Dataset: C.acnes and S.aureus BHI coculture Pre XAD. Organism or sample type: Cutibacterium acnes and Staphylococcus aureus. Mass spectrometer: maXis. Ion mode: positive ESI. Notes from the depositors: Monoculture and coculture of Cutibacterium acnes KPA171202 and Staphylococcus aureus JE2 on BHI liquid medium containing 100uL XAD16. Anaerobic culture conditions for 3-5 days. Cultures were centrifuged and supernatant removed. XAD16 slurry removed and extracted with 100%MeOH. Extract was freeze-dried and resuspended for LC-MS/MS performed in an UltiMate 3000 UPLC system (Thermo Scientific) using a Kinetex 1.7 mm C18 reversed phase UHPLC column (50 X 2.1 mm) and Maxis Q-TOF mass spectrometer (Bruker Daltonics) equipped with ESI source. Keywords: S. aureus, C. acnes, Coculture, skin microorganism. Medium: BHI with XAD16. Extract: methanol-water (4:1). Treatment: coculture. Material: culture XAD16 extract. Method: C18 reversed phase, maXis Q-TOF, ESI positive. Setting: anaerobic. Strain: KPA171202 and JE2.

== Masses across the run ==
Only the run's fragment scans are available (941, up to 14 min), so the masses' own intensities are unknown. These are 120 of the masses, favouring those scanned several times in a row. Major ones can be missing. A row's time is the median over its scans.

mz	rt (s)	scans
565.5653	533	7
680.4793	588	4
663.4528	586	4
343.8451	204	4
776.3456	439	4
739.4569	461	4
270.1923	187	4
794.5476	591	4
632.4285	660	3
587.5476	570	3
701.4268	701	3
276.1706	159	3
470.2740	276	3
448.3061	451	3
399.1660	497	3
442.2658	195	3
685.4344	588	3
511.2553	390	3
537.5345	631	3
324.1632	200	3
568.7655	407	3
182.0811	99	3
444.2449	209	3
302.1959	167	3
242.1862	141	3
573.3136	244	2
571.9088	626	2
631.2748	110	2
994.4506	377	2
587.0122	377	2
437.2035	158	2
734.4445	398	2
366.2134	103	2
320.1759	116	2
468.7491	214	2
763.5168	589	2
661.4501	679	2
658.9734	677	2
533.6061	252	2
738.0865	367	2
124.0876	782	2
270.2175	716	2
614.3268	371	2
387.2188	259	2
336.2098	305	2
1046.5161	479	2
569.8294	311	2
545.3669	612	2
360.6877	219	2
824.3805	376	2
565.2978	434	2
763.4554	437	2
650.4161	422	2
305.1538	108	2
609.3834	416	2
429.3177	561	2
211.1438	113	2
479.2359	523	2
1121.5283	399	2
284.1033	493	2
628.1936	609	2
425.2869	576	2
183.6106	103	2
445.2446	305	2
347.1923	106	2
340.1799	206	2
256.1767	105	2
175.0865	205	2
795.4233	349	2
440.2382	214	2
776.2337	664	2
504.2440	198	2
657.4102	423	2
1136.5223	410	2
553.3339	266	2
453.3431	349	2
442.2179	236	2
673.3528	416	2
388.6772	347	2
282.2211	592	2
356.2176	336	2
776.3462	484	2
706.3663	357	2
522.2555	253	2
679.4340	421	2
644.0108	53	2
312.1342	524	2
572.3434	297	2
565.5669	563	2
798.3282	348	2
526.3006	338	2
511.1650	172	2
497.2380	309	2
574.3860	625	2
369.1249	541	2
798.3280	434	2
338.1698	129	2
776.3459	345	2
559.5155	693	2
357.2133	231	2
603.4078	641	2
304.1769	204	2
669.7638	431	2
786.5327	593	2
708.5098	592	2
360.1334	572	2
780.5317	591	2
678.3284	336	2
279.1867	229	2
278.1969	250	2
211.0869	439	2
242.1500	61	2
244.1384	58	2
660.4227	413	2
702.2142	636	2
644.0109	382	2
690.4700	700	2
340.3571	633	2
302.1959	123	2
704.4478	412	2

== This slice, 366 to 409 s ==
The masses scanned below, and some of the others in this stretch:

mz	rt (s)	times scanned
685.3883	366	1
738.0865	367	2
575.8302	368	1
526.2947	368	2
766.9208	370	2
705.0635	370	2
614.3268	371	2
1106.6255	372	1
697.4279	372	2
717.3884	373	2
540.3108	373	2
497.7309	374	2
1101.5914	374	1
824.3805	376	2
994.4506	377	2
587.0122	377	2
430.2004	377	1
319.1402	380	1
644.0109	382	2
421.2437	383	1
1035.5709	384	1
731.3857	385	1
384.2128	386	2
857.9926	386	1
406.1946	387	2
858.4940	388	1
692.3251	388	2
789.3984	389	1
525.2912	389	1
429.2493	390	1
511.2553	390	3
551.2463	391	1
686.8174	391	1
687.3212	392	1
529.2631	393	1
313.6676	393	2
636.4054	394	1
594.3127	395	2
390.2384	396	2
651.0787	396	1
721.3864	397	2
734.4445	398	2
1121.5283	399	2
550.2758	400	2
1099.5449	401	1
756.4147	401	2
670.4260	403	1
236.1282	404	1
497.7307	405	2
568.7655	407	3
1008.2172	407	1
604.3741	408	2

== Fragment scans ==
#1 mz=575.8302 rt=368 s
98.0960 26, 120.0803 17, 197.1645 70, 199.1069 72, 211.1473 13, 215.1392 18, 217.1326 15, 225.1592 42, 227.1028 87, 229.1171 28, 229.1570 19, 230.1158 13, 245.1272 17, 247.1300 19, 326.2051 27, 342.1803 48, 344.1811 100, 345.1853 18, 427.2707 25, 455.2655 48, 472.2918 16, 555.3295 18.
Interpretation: Fragments with one fitting formula: 120.0803 C8H10N+, 98.0960 C6H12N+. Commonly read as 120.0803 (phenylalanine immonium), though other structures fit.

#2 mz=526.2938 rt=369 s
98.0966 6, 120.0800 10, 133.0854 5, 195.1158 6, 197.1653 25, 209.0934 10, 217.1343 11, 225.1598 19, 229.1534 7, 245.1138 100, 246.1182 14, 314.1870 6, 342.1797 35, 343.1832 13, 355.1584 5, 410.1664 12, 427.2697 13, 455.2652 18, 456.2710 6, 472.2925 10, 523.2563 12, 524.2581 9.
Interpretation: Fragments with one fitting formula: 120.0800 C8H10N+, 98.0966 C6H12N+.

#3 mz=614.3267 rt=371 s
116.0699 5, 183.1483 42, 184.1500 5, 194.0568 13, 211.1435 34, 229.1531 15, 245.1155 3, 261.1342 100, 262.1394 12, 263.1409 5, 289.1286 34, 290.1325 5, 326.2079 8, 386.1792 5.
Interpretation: Ion formula probably C30H44N7O7+. Estimated probability 0.57.
Peaks: 386.1792 = C14H24N7O6+; 211.1435 = C11H19N2O2+; 194.0568 = C8H8N3O3+; 183.1483 = C10H19N2O+; 116.0699 = C5H10NO2+

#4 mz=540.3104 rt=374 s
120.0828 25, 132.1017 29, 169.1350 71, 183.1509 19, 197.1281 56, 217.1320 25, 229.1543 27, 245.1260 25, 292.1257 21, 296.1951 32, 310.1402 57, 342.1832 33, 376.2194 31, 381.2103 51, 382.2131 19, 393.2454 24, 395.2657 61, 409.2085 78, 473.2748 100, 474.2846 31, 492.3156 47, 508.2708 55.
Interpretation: Fragments with one fitting formula: 132.1017 C6H14NO2+.

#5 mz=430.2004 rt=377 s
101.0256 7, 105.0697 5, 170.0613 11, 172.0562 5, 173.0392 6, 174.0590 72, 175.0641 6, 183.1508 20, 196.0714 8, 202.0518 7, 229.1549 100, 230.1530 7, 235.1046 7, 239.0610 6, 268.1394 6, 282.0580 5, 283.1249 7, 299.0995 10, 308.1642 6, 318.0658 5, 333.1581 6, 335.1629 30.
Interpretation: Ion formula probably C19H32N3O6S+. Estimated probability 0.74.
Peaks: 335.1629 = C14H27N2O5S+ (loss of C5H5NO); 308.1642 = C12H26N3O4S+; 230.1530 = C15H20NO+; 229.1549 = C11H21N2O3+; 196.0714 = C8H10N3O3+; 174.0590 = C7H12NO2S+; 105.0697 = C8H9+

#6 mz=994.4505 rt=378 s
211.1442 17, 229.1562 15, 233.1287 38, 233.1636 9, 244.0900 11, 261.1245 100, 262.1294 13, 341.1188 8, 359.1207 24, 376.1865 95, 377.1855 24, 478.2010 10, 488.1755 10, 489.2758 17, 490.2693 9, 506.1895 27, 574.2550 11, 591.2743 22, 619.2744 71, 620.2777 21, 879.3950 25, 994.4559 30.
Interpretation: Ion formula probably C47H64N9O15+. Estimated probability 0.61.
Peaks: 994.4559 = C47H64N9O15+ (precursor); 377.1855 = C23H25N2O3+; 261.1245 = C14H17N2O3+; 233.1287 = C13H17N2O2+; 211.1442 = C11H19N2O2+

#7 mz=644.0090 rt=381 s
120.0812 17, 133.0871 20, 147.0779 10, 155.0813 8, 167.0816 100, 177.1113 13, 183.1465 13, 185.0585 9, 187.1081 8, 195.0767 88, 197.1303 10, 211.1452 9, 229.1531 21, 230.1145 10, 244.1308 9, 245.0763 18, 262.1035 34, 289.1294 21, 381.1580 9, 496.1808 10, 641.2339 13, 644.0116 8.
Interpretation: Fragments with one fitting formula: 167.0816 C8H11N2O2+, 120.0812 C8H10N+. Commonly read as 120.0812 (phenylalanine immonium), though other structures fit.

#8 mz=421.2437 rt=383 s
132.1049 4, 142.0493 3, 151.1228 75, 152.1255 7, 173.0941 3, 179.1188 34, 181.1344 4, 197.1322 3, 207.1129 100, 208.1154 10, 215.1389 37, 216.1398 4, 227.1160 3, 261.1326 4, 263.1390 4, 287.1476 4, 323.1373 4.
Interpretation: C21H33N4O5+; most likely C21H32N4O5 as [M+H]+. No structure assigned. Estimated probability 0.80. Likely class: Carboxylic acids and derivatives.
Peaks: 215.1389 = C10H19N2O3+; 207.1129 = C11H15N2O2+; 179.1188 = C10H15N2O+; 151.1228 = C9H15N2+

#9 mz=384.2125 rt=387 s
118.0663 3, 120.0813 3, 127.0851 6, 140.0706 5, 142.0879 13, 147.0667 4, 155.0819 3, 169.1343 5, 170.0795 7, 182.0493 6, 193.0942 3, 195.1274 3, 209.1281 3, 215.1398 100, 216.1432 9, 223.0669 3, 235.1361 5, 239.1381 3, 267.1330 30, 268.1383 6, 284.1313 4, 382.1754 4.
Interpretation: Ion formula probably C18H30N3O6+. A better scan would help confirm this. Estimated probability 0.81.
Peaks: 267.1330 = C13H19N2O4+; 215.1398 = C10H19N2O3+; 169.1343 = C9H17N2O+; 140.0706 = C7H10NO2+

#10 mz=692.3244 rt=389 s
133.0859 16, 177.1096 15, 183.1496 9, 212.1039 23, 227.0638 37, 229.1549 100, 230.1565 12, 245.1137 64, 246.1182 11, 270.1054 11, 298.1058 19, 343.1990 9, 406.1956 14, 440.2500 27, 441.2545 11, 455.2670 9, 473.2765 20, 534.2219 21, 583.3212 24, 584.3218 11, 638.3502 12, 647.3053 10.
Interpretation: Mass differences fit CH3NO to 647.3053. Fragments with one fitting formula: 133.0859 C6H13O3+. Commonly read as 133.0859 (polyethylene glycol unit), though other structures fit.

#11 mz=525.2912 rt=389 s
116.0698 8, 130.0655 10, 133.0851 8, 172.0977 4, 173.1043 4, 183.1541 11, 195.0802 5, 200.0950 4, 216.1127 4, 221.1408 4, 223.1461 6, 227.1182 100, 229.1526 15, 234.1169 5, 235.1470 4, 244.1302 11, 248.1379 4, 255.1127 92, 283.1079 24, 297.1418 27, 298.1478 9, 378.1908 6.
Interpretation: Ion formula probably C25H41N4O8+. Estimated probability 0.61.
Peaks: 378.1908 = C20H28NO6+; 283.1079 = C16H15N2O3+; 255.1127 = C15H15N2O2+; 227.1182 = C14H15N2O+; 195.0802 = C14H11O+; 172.0977 = C8H14NO3+; 133.0851 = C6H13O3+; 130.0655 = C9H8N+; 116.0698 = C5H10NO2+

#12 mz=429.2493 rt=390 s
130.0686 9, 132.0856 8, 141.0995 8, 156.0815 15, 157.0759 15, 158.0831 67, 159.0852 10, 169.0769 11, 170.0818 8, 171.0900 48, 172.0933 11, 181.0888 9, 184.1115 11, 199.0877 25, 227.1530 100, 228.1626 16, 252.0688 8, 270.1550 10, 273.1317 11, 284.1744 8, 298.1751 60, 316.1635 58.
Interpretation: Ion formula probably C23H33N4O4+. A better scan would help confirm this.

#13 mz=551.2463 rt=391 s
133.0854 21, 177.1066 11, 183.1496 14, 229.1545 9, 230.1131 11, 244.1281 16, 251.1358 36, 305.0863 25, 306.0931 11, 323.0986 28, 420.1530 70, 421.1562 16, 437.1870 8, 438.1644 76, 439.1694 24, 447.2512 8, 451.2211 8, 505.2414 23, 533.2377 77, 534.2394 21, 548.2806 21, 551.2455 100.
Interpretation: Mass differences fit H2O to 533.2377, CH2O2 to 505.2414.

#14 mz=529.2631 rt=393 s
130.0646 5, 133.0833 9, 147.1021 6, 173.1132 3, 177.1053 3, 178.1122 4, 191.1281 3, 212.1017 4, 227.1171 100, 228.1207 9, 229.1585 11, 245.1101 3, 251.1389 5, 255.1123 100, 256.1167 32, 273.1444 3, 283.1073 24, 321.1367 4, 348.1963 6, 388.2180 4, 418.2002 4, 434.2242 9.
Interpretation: Fragments with one fitting formula: 147.1021 C7H15O3+, 130.0646 C9H8N+.

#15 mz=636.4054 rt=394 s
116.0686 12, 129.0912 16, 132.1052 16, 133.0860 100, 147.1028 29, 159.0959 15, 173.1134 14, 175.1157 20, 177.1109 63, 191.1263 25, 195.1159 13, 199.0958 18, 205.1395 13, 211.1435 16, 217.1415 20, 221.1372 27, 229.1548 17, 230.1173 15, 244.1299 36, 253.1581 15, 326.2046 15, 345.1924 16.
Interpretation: Fragments with one fitting formula: 133.0860 C6H13O3+, 129.0912 C7H13O2+. Commonly read as 133.0860 (polyethylene glycol unit), though other structures fit.

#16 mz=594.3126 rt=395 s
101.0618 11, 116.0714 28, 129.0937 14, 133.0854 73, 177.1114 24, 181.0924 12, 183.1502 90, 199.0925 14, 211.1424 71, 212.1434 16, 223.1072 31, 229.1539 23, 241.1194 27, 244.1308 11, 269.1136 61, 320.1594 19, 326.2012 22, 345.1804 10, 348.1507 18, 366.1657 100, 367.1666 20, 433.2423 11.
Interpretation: C28H44N5O9+; most likely C28H43N5O9 as [M+H]+. No structure assigned. Estimated probability 0.85.
Peaks: 433.2423 = C21H37O9+; 366.1657 = C17H24N3O6+; 348.1507 = C12H22N5O7+; 345.1804 = C19H25N2O4+; 320.1594 = C16H22N3O4+; 269.1136 = C12H17N2O5+; 229.1539 = C11H21N2O3+; 223.1072 = C11H15N2O3+; 211.1424 = C9H17N5O+•; 199.0925 = C5H15N2O6+; 181.0924 = C4H13N4O4+; 177.1114 = C8H17O4+; 133.0854 = C6H13O3+; 116.0714 = C5H10NO2+

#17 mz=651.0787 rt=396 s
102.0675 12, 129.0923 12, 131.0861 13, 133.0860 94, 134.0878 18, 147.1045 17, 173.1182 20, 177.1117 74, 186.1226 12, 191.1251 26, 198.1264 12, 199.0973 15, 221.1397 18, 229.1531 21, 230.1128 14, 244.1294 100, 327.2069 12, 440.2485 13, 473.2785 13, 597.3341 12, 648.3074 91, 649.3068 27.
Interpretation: Fragments with one fitting formula: 133.0860 C6H13O3+, 131.0861 C10H11+. Commonly read as 133.0860 (polyethylene glycol unit), though other structures fit.

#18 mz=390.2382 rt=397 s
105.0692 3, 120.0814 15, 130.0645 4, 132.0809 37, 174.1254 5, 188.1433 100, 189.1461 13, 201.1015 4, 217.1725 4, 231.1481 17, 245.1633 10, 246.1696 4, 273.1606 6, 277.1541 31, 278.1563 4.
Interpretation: Ion formula probably C21H32N3O4+. Estimated probability 0.78.
Peaks: 277.1541 = C15H21N2O3+; 273.1606 = C16H21N2O2+; 188.1433 = C13H18N+; 132.0809 = C9H10N+; 130.0645 = C9H8N+; 120.0814 = C8H10N+

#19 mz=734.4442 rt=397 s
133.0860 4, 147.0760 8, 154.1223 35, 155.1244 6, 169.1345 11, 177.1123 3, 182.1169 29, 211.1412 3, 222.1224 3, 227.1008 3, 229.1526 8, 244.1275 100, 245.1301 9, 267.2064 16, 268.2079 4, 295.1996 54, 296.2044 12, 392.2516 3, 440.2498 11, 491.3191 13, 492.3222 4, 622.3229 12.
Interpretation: C36H60N7O9+; most likely C36H59N7O9 as [M+H]+. No structure assigned. Estimated probability 0.77.
Peaks: 491.3191 = C21H43N6O7+; 440.2498 = C20H34N5O6+; 267.2064 = C15H27N2O2+; 244.1275 = C8H16N6O3+•; 182.1169 = C10H16NO2+; 169.1345 = C9H17N2O+; 154.1223 = C9H16NO+; 147.0760 = C5H11N2O3+

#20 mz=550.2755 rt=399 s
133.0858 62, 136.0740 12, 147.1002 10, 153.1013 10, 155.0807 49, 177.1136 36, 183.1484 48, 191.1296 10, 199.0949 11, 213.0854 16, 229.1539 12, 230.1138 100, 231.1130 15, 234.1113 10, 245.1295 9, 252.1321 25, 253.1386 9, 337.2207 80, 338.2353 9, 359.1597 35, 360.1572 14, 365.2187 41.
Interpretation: Fragments with one fitting formula: 133.0858 C6H13O3+. Commonly read as 133.0858 (polyethylene glycol unit), though other structures fit.

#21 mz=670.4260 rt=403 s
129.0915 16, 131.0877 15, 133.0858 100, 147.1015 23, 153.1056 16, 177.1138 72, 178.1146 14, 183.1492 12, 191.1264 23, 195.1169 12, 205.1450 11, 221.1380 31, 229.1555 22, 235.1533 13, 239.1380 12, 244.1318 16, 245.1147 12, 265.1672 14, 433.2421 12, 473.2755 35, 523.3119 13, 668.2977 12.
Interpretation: Fragments with one fitting formula: 147.1015 C7H15O3+, 133.0858 C6H13O3+, 129.0915 C7H13O2+. Commonly read as 133.0858 (polyethylene glycol unit), though other structures fit.

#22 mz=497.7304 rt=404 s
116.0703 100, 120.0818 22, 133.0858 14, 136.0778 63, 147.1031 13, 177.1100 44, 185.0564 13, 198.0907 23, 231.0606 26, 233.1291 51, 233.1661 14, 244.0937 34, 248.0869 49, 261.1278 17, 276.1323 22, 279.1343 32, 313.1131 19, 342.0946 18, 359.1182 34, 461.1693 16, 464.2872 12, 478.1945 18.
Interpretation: Fragments with one fitting formula: 133.0858 C6H13O3+, 116.0703 C5H10NO2+.

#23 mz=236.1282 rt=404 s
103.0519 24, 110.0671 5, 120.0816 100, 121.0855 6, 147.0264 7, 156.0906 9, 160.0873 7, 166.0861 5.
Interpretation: Ion formula probably C13H18NO3+. This spectrum alone may not be enough to confirm it. Estimated probability 0.67.
Peaks: 166.0861 = C9H12NO2+ (loss of C4H6O); 120.0816 = C8H10N+
Ranked candidates for C13H17NO3 [M+H]+: Phe-C4:0, CCCC(=O)NC(Cc1ccccc1)C(=O)O, p=36%; 2-(2-methylpropanoylamino)-3-phenylpropanoic acid, CC(C)C(=O)NC(Cc1ccccc1)C(=O)O, p=4%; none of these, p=60%

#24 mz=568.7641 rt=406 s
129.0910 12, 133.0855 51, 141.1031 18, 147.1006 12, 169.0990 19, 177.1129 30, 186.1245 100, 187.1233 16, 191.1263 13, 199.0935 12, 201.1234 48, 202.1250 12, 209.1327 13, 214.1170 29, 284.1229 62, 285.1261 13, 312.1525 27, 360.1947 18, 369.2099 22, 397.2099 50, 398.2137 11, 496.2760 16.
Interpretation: Fragments with one fitting formula: 129.0910 C7H13O2+.

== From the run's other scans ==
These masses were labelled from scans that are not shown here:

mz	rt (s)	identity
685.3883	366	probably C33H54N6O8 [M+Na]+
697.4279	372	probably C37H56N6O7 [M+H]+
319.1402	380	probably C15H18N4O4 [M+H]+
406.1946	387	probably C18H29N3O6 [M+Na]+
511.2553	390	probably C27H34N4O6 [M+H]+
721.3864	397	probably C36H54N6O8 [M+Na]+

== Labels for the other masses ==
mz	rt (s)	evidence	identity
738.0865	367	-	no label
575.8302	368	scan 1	no label
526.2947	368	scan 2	no label
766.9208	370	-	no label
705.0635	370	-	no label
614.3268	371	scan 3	tentatively C30H44N7O7+
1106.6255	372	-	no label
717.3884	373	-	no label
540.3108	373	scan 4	no label
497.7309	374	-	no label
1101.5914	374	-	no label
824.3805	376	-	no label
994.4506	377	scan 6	tentatively C47H64N9O15+
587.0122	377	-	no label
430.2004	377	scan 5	tentatively C19H32N3O6S+
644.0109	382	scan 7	no label
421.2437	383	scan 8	probably C21H32N4O5 [M+H]+
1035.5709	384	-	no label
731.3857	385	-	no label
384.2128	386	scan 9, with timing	probably [M+H]+ of the molecule that gives 406.1946 (C18H29N3O6)
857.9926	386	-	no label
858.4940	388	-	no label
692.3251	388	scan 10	no label
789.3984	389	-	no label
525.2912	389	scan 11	tentatively C25H41N4O8+
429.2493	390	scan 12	tentatively C23H33N4O4+
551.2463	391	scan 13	no label
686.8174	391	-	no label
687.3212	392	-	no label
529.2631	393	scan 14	no label
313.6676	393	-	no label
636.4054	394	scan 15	no label
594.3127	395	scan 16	probably C28H43N5O9 [M+H]+
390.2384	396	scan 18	tentatively C21H32N3O4+
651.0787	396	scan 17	no label
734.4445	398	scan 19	probably C36H59N7O9 [M+H]+
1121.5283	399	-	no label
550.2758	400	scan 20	no label
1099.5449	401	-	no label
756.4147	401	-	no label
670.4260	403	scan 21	no label
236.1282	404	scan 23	tentatively C13H18NO3+
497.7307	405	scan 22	no label
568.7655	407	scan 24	no label
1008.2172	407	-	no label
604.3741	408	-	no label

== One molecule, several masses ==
- At 387 s, 2 masses probably come from one molecule, C18H29N3O6: 406.1946 [M+Na]+ and 384.2128 [M+H]+.